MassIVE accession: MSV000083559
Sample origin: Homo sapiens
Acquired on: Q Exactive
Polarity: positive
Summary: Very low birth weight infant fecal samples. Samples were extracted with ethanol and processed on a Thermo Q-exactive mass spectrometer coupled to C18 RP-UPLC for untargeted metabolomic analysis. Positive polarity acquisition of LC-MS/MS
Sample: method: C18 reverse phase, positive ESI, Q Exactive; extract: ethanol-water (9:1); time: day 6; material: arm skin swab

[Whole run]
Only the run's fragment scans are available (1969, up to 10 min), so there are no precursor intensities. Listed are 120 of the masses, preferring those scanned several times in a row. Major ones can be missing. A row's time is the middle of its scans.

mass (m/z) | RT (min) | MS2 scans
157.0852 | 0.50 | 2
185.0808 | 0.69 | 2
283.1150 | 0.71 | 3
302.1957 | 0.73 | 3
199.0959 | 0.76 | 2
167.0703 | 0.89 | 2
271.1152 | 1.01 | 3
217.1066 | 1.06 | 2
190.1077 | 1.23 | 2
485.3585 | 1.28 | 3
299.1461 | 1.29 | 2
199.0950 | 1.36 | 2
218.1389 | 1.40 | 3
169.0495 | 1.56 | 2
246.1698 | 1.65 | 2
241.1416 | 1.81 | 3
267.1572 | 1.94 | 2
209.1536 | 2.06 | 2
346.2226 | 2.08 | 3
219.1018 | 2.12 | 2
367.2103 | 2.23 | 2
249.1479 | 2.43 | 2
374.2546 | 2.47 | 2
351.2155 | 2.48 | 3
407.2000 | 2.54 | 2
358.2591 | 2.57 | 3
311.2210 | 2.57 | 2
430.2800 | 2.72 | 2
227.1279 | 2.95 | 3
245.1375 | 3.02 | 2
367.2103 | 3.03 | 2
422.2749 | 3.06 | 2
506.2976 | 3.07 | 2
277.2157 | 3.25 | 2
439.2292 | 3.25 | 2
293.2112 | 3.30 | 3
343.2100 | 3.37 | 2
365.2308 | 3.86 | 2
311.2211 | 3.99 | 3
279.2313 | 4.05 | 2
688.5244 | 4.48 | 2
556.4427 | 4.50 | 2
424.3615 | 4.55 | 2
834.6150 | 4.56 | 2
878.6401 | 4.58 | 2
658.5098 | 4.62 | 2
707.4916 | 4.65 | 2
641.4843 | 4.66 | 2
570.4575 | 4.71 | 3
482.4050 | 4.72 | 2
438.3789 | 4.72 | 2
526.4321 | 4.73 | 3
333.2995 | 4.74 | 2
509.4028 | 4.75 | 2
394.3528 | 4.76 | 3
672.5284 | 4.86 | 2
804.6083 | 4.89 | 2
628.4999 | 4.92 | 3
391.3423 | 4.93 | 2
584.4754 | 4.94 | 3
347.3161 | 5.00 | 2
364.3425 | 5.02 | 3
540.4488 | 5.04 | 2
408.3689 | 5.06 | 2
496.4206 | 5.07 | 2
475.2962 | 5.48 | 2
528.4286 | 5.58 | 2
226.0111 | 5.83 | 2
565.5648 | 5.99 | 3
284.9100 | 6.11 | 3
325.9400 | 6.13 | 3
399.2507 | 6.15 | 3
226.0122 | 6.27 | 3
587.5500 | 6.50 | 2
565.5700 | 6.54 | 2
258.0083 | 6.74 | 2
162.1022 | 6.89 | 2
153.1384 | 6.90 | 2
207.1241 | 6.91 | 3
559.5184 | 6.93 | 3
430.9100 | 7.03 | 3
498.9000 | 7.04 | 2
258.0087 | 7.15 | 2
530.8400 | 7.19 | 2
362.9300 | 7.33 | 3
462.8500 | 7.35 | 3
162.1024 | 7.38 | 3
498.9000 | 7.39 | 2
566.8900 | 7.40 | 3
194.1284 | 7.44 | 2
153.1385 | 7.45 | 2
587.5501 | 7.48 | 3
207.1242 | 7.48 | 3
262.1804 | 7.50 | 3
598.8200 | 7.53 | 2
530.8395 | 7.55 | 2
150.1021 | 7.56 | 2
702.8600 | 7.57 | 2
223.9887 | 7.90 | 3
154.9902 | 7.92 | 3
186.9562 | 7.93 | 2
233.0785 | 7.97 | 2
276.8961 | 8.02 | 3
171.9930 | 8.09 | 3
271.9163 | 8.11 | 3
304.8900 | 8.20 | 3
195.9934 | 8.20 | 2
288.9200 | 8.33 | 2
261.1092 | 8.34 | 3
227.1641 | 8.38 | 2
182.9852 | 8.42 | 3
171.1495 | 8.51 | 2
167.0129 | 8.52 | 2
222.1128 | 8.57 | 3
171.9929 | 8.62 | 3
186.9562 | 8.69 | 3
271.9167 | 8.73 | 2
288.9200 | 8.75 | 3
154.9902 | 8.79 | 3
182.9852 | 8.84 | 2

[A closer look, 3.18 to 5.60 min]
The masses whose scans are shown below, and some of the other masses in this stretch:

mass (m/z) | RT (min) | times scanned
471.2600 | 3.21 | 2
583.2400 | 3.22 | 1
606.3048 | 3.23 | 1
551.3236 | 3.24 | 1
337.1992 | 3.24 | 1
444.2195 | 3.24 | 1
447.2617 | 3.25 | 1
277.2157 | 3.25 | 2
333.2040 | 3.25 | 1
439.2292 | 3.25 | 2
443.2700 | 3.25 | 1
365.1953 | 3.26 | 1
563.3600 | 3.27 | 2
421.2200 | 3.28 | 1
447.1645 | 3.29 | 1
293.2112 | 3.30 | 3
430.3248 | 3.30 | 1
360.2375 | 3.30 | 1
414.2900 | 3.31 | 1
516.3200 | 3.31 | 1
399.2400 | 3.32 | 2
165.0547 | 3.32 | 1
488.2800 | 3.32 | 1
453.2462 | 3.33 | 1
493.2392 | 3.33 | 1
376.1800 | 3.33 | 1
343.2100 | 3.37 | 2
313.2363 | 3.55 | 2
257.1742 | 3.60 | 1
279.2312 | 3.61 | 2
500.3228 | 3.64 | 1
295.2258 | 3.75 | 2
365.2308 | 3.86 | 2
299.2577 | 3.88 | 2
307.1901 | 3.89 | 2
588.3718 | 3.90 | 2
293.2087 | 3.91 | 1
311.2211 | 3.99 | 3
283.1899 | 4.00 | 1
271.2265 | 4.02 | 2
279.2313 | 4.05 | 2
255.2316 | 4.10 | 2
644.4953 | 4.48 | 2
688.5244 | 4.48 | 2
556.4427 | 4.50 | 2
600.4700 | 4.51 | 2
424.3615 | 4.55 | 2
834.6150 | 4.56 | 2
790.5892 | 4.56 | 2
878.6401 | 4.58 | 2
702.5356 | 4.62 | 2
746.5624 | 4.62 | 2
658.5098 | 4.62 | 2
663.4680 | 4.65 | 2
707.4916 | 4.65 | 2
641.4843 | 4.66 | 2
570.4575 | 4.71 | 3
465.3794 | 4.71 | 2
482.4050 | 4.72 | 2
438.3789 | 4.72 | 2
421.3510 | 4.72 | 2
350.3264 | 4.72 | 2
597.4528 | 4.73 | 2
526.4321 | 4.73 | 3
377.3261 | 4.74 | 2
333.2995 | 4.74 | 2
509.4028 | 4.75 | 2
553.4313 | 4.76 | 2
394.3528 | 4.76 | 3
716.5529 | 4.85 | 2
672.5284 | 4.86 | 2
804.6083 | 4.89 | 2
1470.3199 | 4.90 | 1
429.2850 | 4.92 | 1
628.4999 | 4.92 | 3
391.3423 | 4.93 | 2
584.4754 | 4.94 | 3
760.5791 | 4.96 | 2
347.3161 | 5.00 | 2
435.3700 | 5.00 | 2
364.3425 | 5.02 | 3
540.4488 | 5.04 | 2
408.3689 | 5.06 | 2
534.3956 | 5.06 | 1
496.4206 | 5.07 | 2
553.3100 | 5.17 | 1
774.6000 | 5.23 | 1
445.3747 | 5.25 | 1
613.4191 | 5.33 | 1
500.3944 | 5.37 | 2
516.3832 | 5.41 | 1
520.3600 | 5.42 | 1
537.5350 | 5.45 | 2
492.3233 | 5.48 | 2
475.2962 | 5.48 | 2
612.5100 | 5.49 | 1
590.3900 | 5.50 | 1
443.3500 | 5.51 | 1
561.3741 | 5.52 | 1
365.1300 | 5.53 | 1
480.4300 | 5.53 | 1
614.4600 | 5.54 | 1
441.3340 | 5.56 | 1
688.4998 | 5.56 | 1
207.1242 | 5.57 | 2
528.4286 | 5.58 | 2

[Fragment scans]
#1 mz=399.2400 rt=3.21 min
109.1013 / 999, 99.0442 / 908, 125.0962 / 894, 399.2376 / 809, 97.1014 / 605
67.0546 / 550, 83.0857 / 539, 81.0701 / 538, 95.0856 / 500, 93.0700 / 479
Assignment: C21H35O7+; most likely C21H34O7 as [M+H]+. No structure assigned. Confidence 0.83.
Annotated peaks:
67.0546: C5H7+
81.0701: C6H9+
83.0857: C6H11+
93.0700: C7H9+
95.0856: C7H11+
97.1014: C7H13+
99.0442: C5H7O2+
109.1013: C8H13+
125.0962: C8H13O+
399.2376: C21H35O7+ (precursor)

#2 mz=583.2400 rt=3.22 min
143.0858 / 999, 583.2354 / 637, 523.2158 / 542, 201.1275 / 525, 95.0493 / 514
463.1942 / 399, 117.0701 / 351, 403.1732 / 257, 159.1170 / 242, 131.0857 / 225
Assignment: Best ion formula, uncertain: C26H40NaO13+. Confidence 0.74.
Annotated peaks:
95.0493: C6H7O+
117.0701: C9H9+
131.0857: C10H11+
143.0858: C11H11+
159.1170: C12H15+
201.1275: C14H17O+
403.1732: C20H28NaO7+ (C6H12O6 lost)
523.2158: C24H36NaO11+ (C2H4O2 lost)
583.2354: C26H40NaO13+ (precursor)

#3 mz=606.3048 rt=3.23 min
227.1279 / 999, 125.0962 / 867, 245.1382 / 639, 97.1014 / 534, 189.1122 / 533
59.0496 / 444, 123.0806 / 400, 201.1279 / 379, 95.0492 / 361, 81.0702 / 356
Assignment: Best ion formula, uncertain: C28H46NO13+. What was isolated is the M+2 isotope of that ion. Confidence 0.55.

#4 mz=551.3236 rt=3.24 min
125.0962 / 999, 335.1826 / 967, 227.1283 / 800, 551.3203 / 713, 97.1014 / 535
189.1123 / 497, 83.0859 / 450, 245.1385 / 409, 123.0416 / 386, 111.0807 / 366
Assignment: Fragments with one fitting formula: 125.0962 C8H13O+, 111.0807 C7H11O+, 97.1014 C7H13+, 83.0859 C6H11+.

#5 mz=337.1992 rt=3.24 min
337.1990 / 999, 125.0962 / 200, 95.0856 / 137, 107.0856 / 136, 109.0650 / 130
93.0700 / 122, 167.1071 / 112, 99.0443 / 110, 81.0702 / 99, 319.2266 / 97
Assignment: Best ion formula, uncertain: C19H29O5+. This scan alone may not settle the call. Confidence 0.71.
Annotated peaks:
81.0702: C6H9+
93.0700: C7H9+
95.0856: C7H11+
99.0443: C5H7O2+
107.0856: C8H11+
109.0650: C7H9O+
125.0962: C8H13O+
167.1071: C10H15O2+ (C9H14O3 lost)
337.1990: C19H29O5+ (precursor)

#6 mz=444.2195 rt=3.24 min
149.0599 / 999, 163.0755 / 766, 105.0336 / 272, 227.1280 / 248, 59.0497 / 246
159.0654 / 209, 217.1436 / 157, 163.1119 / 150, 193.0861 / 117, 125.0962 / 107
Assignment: Candidate ion formulas, none certain: C25H34NO4S+, score 0.25. Fragments with one fitting formula: 163.1119 C11H15O+, 125.0962 C8H13O+, 59.0497 C3H7O+.

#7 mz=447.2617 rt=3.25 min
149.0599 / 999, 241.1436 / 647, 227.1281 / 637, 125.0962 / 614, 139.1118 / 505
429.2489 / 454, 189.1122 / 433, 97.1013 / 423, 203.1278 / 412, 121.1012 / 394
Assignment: Best ion formula, uncertain: C22H39O9+.
Annotated peaks:
97.1013: C7H13+
121.1012: C9H13+
125.0962: C8H13O+
139.1118: C9H15O+
149.0599: C9H9O2+
189.1122: C9H17O4+
203.1278: C10H19O4+
227.1281: C12H19O4+
241.1436: C13H21O4+
429.2489: C22H37O8+ (H2O lost)

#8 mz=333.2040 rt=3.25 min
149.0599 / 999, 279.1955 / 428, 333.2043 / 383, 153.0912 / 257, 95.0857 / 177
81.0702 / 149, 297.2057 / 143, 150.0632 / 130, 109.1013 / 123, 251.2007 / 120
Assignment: Best ion formula, uncertain: C20H29O4+. May be an in-source fragment. Confidence 0.83.
Annotated peaks:
81.0702: C6H9+
95.0857: C7H11+
109.1013: C8H13+
149.0599: C9H9O2+ (C11H20O2 lost)
153.0912: C9H13O2+ (C11H16O2 lost)
251.2007: C16H27O2+ (C4H2O2 lost)
279.1955: C17H27O3+ (C3H2O lost)
333.2043: C20H29O4+ (precursor)

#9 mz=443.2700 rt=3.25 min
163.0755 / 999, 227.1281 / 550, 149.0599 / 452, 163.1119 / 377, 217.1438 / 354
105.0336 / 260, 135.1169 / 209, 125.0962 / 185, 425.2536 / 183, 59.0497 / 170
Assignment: Fragments with one fitting formula: 163.1119 C11H15O+, 135.1169 C10H15+, 125.0962 C8H13O+, 59.0497 C3H7O+.

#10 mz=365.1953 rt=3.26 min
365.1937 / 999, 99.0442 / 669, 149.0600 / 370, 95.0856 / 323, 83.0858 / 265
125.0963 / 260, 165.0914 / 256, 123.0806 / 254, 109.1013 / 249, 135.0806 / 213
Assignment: Best ion formula, uncertain: C18H30NaO6+. This scan alone may not settle the call. Confidence 0.59.
Annotated peaks:
83.0858: C6H11+
95.0856: C7H11+
99.0442: C5H7O2+
109.1013: C8H13+
123.0806: C8H11O+
125.0963: C8H13O+
135.0806: C9H11O+
149.0600: C9H9O2+
165.0914: C10H13O2+
365.1937: C18H30NaO6+ (precursor)

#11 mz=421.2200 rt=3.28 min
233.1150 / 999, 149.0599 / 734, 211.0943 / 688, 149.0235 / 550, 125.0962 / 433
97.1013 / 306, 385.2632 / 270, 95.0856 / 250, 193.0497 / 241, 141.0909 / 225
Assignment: Candidate ion formulas, none certain: C21H34NaO7+, score 0.17. Fragments with one fitting formula: 125.0962 C8H13O+, 97.1013 C7H13+, 95.0856 C7H11+.

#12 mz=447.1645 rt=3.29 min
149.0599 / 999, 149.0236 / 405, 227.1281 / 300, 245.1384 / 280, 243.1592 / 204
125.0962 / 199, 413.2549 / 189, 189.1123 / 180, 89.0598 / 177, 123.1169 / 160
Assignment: Best ion formula, uncertain: C23H27O9+. Confidence 0.60.
Annotated peaks:
89.0598: C4H9O2+
123.1169: C9H15+
125.0962: C8H13O+
149.0236: C8H5O3+
149.0599: C9H9O2+
189.1123: C9H17O4+
227.1281: C12H19O4+
245.1384: C12H21O5+

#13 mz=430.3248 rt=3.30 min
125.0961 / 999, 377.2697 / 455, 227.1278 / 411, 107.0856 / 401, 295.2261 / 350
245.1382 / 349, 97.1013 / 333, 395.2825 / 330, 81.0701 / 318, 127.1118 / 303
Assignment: Fragments with one fitting formula: 107.0856 C8H11+, 97.1013 C7H13+, 81.0701 C6H9+.

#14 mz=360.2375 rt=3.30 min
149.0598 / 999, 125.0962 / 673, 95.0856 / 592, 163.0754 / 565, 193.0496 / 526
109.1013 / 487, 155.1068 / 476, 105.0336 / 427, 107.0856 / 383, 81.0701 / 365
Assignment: C18H34NO6+; most likely C18H30O6 as [M+NH4]+. No structure assigned. Confidence 0.81.
Annotated peaks:
81.0701: C6H9+
95.0856: C7H11+
105.0336: C7H5O+
107.0856: C8H11+
109.1013: C8H13+
125.0962: C8H13O+
149.0598: C9H9O2+
155.1068: C9H15O2+
163.0754: C10H11O2+
193.0496: C10H9O4+

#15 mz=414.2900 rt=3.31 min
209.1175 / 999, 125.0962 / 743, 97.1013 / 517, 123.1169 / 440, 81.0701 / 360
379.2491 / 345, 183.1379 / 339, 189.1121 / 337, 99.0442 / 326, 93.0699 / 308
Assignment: Fragments with one fitting formula: 125.0962 C8H13O+, 123.1169 C9H15+, 99.0442 C5H7O2+, 97.1013 C7H13+, 93.0699 C7H9+, 81.0701 C6H9+.

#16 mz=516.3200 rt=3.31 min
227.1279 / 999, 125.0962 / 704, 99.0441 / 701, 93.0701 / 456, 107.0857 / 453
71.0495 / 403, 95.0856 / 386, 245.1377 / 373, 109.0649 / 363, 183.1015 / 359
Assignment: Best ion formula, uncertain: C26H46NO9+. Confidence 0.51.
Ranked candidates for C26H42O9 [M+NH4]+:
Pseudomonic acid D, CC(=CC(=O)OCCCCC=CCCC(=O)O)CC1OCC(CC2OC2C(C)C(C)O)C(O)C1O 0.43
other 0.57
Annotated peaks:
71.0495: C4H7O+
93.0701: C7H9+
95.0856: C7H11+
99.0441: C5H7O2+
107.0857: C8H11+
109.0649: C7H9O+
125.0962: C8H13O+
183.1015: C10H15O3+
227.1279: C12H19O4+
245.1377: C12H21O5+

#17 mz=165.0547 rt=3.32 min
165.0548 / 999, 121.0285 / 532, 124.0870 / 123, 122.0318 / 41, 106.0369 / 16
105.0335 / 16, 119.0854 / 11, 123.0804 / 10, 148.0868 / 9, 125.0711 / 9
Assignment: Best ion formula, uncertain: C9H9O3+. Confidence 0.67.
Annotated peaks:
121.0285: C7H5O2+ (C2H4O lost)
165.0548: C9H9O3+ (precursor)

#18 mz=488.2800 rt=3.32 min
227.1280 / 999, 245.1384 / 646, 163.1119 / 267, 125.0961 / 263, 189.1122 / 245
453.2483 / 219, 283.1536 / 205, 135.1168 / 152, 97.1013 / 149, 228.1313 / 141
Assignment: Fragments with one fitting formula: 163.1119 C11H15O+, 135.1168 C10H15+, 97.1013 C7H13+.

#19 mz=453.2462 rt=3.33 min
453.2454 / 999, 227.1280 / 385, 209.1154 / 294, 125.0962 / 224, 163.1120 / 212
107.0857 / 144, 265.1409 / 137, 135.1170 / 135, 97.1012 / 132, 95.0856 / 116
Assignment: The ion at 227.1280 would be the monomer if this is a proton-bound dimer. Fragments with one fitting formula: 163.1120 C11H15O+, 135.1170 C10H15+, 125.0962 C8H13O+, 107.0857 C8H11+, 97.1012 C7H13+, 95.0856 C7H11+.

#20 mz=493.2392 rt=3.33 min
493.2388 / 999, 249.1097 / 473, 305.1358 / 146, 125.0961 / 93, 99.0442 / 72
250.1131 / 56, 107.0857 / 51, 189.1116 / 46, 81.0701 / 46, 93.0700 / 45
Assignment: C24H38NaO9+; most likely C24H38O9 as [M+Na]+. No structure assigned. Confidence 0.85.
Annotated peaks:
81.0701: C6H9+
93.0700: C7H9+
99.0442: C5H7O2+
107.0857: C8H11+
125.0961: C8H13O+
189.1116: C9H17O4+
249.1097: C12H18NaO4+
305.1358: C15H22NaO5+ (C9H16O4 lost)
493.2388: C24H38NaO9+ (precursor)

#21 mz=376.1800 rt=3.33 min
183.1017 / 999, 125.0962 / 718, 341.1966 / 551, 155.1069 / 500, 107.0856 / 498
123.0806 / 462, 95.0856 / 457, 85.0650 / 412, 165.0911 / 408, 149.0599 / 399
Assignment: Fragments with one fitting formula: 155.1069 C9H15O2+, 125.0962 C8H13O+, 123.0806 C8H11O+, 107.0856 C8H11+, 95.0856 C7H11+, 85.0650 C5H9O+.

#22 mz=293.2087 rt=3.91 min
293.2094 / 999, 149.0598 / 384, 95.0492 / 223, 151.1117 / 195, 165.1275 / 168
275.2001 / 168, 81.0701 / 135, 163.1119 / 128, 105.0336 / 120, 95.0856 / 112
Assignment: Candidate ion formulas, none certain: C13H29N2O5+, score 0.45; C16H30NaO3+, score 0.14. Fragments with one fitting formula: 95.0856 C7H11+, 81.0701 C6H9+.

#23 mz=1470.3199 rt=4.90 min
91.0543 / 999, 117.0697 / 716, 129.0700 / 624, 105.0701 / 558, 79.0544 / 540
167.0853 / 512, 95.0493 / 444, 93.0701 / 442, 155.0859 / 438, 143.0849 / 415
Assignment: Fragments with one fitting formula: 155.0859 C12H11+, 143.0849 C11H11+, 129.0700 C10H9+, 117.0697 C9H9+, 105.0701 C8H9+, 95.0493 C6H7O+, 93.0701 C7H9+, 91.0543 C7H7+, 79.0544 C6H7+.

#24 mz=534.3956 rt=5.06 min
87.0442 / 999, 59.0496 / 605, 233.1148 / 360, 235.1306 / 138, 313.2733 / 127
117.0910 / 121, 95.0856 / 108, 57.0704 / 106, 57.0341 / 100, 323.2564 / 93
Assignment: Fragments with one fitting formula: 95.0856 C7H11+, 87.0442 C4H7O2+, 59.0496 C3H7O+, 57.0704 C4H9+, 57.0341 C3H5O+.

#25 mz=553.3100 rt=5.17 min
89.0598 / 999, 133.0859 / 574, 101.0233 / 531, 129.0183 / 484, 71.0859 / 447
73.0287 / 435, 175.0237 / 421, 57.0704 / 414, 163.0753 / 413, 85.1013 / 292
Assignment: Candidate ion formulas, none certain: C28H45N2O9+, score 0.10. Fragments with one fitting formula: 101.0233 C4H5O3+, 89.0598 C4H9O2+, 85.1013 C6H13+, 73.0287 C3H5O2+, 71.0859 C5H11+, 57.0704 C4H9+.

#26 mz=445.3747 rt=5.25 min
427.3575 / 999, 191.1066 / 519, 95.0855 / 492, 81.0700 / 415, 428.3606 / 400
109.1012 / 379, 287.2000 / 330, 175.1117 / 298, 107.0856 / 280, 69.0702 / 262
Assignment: Fragments with one fitting formula: 109.1012 C8H13+, 107.0856 C8H11+, 95.0855 C7H11+, 81.0700 C6H9+, 69.0702 C5H9+.

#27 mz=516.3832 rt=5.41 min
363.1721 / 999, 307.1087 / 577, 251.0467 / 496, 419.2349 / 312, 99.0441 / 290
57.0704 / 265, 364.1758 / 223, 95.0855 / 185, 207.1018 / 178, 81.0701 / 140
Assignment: Fragments with one fitting formula: 95.0855 C7H11+, 81.0701 C6H9+, 57.0704 C4H9+.

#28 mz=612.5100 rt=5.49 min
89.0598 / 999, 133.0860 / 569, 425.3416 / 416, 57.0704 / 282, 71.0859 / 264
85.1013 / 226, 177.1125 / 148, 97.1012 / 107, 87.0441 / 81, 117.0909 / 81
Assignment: Fragments with one fitting formula: 97.1012 C7H13+, 89.0598 C4H9O2+, 87.0441 C4H7O2+, 85.1013 C6H13+, 71.0859 C5H11+, 57.0704 C4H9+.

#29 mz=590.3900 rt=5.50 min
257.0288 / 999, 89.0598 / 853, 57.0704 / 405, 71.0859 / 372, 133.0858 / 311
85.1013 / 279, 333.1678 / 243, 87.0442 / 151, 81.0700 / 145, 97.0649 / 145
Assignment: Fragments with one fitting formula: 97.0649 C6H9O+, 89.0598 C4H9O2+, 87.0442 C4H7O2+, 85.1013 C6H13+, 81.0700 C6H9+, 71.0859 C5H11+, 57.0704 C4H9+.

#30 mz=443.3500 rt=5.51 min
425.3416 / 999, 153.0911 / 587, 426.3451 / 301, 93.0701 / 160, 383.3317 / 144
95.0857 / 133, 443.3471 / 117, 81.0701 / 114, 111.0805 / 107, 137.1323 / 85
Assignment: C29H47O3+; most likely C29H46O3 as [M+H]+. No structure assigned. Confidence 0.83.
Ranked candidates for C29H46O3 [M+H]+:
7-Oxocholesteryl acetate, CC(=O)OC1CCC2(C)C(=CC(=O)C3C2CCC2(C)C(C(C)CCCC(C)C)CCC32)C1 0.24
CC(=O)C1(O)CCC2(C)C(=CC(=O)C3C2CCC2(C)C(C(C)CCCC(C)C)CCC32)C1 0.04
other 0.72
Annotated peaks:
81.0701: C6H9+
93.0701: C7H9+
95.0857: C7H11+
111.0805: C7H11O+
137.1323: C10H17+
153.0911: C9H13O2+
383.3317: C27H43O+ (C2H4O2 lost)
425.3416: C29H45O2+ (H2O lost)
443.3471: C29H47O3+ (precursor)

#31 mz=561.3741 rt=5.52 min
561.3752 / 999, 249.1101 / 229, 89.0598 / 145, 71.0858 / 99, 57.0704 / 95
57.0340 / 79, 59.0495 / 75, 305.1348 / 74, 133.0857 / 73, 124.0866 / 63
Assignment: C31H54NaO7+; most likely C31H54O7 as [M+Na]+. No structure assigned. This ion alone may not settle the call. Confidence 0.88.
Annotated peaks:
57.0340: C3H5O+
57.0704: C4H9+
59.0495: C3H7O+
71.0858: C5H11+
249.1101: C12H18NaO4+
305.1348: C15H22NaO5+
561.3752: C31H54NaO7+ (precursor)

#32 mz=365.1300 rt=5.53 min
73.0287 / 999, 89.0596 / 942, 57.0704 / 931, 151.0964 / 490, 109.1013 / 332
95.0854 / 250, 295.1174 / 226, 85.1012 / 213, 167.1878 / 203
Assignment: Candidate ion formulas, none certain: C11H25O13+, score 0.23. Fragments with one fitting formula: 109.1013 C8H13+, 95.0854 C7H11+, 89.0596 C4H9O2+, 85.1012 C6H13+, 73.0287 C3H5O2+, 57.0704 C4H9+.

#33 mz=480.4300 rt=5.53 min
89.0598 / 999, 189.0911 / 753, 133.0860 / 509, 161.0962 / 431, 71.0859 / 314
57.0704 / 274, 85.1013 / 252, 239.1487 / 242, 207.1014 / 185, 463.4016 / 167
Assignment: Fragments with one fitting formula: 89.0598 C4H9O2+, 85.1013 C6H13+, 71.0859 C5H11+, 57.0704 C4H9+.

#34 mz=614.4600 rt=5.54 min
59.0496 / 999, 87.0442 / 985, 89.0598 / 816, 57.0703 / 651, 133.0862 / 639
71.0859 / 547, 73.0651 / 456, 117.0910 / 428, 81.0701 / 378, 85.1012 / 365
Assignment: Candidate ion formulas, none certain: C34H64NO8+, score 0.18. Fragments with one fitting formula: 133.0862 C6H13O3+, 89.0598 C4H9O2+, 87.0442 C4H7O2+, 85.1012 C6H13+, 81.0701 C6H9+, 73.0651 C4H9O+, 71.0859 C5H11+, 59.0496 C3H7O+, 57.0703 C4H9+.

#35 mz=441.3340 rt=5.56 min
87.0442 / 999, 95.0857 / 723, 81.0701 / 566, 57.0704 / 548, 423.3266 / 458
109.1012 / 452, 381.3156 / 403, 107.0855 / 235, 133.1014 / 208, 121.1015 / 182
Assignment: Best ion formula, uncertain: C29H45O3+. This scan alone may not settle the call. Confidence 0.80.
Annotated peaks:
57.0704: C4H9+
81.0701: C6H9+
87.0442: C4H7O2+
95.0857: C7H11+
107.0855: C8H11+
109.1012: C8H13+
121.1015: C9H13+
133.1014: C10H13+
381.3156: C27H41O+ (C2H4O2 lost)
423.3266: C29H43O2+ (H2O lost)

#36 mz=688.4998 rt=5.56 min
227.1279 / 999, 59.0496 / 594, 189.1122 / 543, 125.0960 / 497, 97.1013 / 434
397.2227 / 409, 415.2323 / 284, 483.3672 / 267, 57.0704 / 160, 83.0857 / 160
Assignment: Best ion formula, uncertain: C37H70NO10+.
Annotated peaks:
57.0704: C4H9+
59.0496: C3H7O+
83.0857: C6H11+
97.1013: C7H13+
125.0960: C8H13O+
189.1122: C9H17O4+
227.1279: C12H19O4+
415.2323: C21H35O8+
483.3672: C28H51O6+

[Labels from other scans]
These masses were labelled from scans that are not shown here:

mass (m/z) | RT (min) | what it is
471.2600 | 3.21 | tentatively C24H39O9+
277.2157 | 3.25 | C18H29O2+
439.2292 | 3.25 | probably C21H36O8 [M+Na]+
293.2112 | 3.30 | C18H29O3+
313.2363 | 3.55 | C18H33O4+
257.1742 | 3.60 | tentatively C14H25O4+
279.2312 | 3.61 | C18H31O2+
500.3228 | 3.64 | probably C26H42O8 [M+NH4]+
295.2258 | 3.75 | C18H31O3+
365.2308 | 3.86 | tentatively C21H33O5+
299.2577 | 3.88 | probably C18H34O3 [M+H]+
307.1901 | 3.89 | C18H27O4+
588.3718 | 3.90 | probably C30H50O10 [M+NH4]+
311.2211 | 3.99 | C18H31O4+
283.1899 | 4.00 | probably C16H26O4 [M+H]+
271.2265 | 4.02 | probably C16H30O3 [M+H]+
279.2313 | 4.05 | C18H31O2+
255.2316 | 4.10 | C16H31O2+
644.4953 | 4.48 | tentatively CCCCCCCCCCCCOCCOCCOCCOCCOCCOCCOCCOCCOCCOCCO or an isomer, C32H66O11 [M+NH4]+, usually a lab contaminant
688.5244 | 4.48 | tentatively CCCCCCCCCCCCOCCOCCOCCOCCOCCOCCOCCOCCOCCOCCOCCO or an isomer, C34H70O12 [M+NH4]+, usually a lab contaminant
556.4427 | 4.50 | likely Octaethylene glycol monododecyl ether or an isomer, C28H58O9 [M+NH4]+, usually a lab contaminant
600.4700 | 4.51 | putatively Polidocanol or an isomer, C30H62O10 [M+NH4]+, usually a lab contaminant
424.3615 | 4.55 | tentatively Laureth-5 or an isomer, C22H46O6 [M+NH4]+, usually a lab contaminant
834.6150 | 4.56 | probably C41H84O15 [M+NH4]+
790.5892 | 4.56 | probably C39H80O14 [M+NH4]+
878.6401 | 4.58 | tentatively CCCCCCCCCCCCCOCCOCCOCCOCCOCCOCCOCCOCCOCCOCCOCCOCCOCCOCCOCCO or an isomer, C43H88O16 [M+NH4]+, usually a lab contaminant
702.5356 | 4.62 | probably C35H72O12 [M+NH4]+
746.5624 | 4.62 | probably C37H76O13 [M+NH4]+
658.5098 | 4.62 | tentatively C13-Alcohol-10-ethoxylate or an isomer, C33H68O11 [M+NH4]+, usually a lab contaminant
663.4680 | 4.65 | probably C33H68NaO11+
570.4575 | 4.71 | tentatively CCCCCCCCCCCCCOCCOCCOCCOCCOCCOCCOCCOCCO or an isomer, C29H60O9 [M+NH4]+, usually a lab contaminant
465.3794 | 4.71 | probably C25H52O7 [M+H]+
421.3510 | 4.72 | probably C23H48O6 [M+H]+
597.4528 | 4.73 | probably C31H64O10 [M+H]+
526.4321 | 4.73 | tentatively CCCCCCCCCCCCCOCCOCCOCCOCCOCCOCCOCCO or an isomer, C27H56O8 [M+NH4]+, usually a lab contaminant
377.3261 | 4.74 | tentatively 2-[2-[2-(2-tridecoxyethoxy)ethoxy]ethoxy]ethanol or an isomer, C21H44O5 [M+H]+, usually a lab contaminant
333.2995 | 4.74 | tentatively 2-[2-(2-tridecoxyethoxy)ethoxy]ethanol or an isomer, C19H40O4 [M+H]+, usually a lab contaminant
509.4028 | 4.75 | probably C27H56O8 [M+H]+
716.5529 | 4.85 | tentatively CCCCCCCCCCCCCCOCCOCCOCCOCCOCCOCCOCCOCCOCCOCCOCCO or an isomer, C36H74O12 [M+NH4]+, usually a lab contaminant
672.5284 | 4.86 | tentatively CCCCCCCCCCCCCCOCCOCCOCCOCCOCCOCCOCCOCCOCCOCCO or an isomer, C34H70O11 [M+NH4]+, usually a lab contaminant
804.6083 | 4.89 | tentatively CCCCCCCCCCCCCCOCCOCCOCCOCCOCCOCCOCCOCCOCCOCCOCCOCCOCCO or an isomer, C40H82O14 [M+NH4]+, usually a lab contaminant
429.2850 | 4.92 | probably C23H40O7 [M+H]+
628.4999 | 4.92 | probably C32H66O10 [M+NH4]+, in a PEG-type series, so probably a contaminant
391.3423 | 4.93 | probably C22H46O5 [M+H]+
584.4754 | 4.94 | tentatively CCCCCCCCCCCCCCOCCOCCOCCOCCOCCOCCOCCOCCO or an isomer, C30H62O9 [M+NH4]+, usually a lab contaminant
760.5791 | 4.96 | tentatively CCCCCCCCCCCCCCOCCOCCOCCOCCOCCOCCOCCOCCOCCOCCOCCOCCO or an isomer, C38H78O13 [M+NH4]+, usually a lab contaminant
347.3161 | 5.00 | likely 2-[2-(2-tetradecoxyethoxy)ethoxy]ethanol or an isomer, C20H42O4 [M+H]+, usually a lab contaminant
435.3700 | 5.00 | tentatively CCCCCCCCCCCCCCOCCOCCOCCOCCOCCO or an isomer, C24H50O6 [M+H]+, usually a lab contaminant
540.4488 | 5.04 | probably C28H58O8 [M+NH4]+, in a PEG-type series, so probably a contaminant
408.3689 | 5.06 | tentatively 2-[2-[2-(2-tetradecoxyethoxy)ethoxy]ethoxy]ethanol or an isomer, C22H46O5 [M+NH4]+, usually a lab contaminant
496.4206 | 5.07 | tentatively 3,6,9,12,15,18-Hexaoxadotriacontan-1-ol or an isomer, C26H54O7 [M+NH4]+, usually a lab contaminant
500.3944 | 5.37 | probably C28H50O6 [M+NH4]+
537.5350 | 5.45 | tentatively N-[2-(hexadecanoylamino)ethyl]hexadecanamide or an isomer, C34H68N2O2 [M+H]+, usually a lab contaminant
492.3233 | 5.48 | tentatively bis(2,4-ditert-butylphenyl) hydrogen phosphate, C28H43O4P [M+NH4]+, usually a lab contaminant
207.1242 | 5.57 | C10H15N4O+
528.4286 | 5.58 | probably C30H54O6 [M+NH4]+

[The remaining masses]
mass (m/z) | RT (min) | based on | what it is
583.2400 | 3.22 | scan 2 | tentatively C26H40NaO13+
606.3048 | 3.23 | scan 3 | perhaps an isotope peak of C28H46NO13+
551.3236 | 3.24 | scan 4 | unlabelled
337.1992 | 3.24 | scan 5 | tentatively C19H29O5+
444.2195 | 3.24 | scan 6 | unlabelled
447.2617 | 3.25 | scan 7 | tentatively C22H39O9+
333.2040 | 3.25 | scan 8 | tentatively C20H29O4+
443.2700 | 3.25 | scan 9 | unlabelled
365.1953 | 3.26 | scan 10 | tentatively C18H30NaO6+
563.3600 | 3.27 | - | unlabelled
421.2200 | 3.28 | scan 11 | unlabelled
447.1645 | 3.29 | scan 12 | tentatively C23H27O9+
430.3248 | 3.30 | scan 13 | unlabelled
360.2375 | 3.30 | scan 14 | probably C18H30O6 [M+NH4]+
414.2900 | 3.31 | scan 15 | unlabelled
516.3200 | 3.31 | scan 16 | tentatively C26H46NO9+
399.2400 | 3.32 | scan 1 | probably C21H34O7 [M+H]+
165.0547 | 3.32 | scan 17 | tentatively C9H9O3+
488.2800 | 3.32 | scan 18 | unlabelled
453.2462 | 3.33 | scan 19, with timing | probably [M+H-H2O]+ of the molecule that gives 493.2392 (C24H38O9)
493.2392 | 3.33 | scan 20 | probably C24H38O9 [M+Na]+
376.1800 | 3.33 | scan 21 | unlabelled
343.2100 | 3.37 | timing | probably [M+H]+ of the molecule that gives 360.2375 (C18H30O6)
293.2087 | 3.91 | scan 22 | unlabelled
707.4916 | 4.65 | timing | probably [M+Na]+ of the molecule that gives 702.5356 (C35H72O12)
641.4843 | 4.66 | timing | probably [M+H]+ of the molecule that gives 658.5098 (tentatively C13-Alcohol-10-ethoxylate or an isomer), usually a lab contaminant
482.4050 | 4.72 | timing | probably [M+NH4]+ of the molecule that gives 465.3794 (C25H52O7)
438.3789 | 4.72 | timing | probably [M+NH4]+ of the molecule that gives 421.3510 (C23H48O6)
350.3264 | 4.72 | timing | probably [M+NH4]+ of the molecule that gives 333.2995 (tentatively 2-[2-(2-tridecoxyethoxy)ethoxy]ethanol or an isomer), usually a lab contaminant
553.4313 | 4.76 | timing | probably [M+H]+ of the molecule that gives 570.4575 (tentatively CCCCCCCCCCCCCOCCOCCOCCOCCOCCOCCOCCOCCO or an isomer), usually a lab contaminant
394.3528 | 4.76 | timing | probably [M+NH4]+ of the molecule that gives 377.3261 (C21H44O5), usually a lab contaminant
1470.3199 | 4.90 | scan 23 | unlabelled
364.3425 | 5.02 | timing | probably [M+NH4]+ of the molecule that gives 347.3161 (likely 2-[2-(2-tetradecoxyethoxy)ethoxy]ethanol or an isomer), usually a lab contaminant
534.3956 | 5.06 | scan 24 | unlabelled
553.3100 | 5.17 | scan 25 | unlabelled
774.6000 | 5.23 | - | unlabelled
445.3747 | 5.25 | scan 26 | unlabelled
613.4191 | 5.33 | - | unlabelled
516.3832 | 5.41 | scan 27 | unlabelled
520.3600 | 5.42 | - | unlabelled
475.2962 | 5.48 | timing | probably [M+H]+ of the molecule that gives 492.3233 (C28H43O4P), usually a lab contaminant
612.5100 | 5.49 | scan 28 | unlabelled
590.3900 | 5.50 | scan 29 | unlabelled
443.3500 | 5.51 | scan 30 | probably C29H46O3 [M+H]+
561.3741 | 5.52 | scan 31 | probably C31H54O7 [M+Na]+
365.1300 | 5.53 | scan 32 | unlabelled
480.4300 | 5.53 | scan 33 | unlabelled
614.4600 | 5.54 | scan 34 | unlabelled
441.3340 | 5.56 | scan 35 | tentatively C29H45O3+
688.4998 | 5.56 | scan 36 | tentatively C37H70NO10+

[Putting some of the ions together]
- At 3.30 min, 2 masses probably come from one molecule, C18H30O6: 360.2375 [M+NH4]+ and 343.2100 [M+H]+.
- At 3.33 min, 2 masses probably come from one molecule, C24H38O9: 493.2392 [M+Na]+ and 453.2462 [M+H-H2O]+.
- At 4.62 min, 2 masses probably come from one molecule, C35H72O12: 702.5356 [M+NH4]+ and 707.4916 [M+Na]+.
- At 4.62 min, 2 masses probably come from one molecule, tentatively C13-Alcohol-10-ethoxylate or an isomer (C33H68O11), usually a lab contaminant: 658.5098 [M+NH4]+ and 641.4843 [M+H]+.
- At 4.71 min, 2 masses probably come from one molecule, tentatively CCCCCCCCCCCCCOCCOCCOCCOCCOCCOCCOCCOCCO or an isomer (C29H60O9), usually a lab contaminant: 570.4575 [M+NH4]+ and 553.4313 [M+H]+.
- At 4.71 min, 2 masses probably come from one molecule, C25H52O7: 465.3794 [M+H]+ and 482.4050 [M+NH4]+.
- At 4.72 min, 2 masses probably come from one molecule, C23H48O6: 421.3510 [M+H]+ and 438.3789 [M+NH4]+.
- At 4.74 min, 2 masses probably come from one molecule, tentatively 2-[2-[2-(2-tridecoxyethoxy)ethoxy]ethoxy]ethanol or an isomer (C21H44O5), usually a lab contaminant: 377.3261 [M+H]+ and 394.3528 [M+NH4]+.
- At 4.74 min, 2 masses probably come from one molecule, tentatively 2-[2-(2-tridecoxyethoxy)ethoxy]ethanol or an isomer (C19H40O4), usually a lab contaminant: 333.2995 [M+H]+ and 350.3264 [M+NH4]+.
- At 5.00 min, 2 masses probably come from one molecule, likely 2-[2-(2-tetradecoxyethoxy)ethoxy]ethanol or an isomer (C20H42O4), usually a lab contaminant: 347.3161 [M+H]+ and 364.3425 [M+NH4]+.
- At 5.48 min, 2 masses probably come from one molecule, tentatively bis(2,4-ditert-butylphenyl) hydrogen phosphate (C28H43O4P), usually a lab contaminant: 492.3233 [M+NH4]+ and 475.2962 [M+H]+.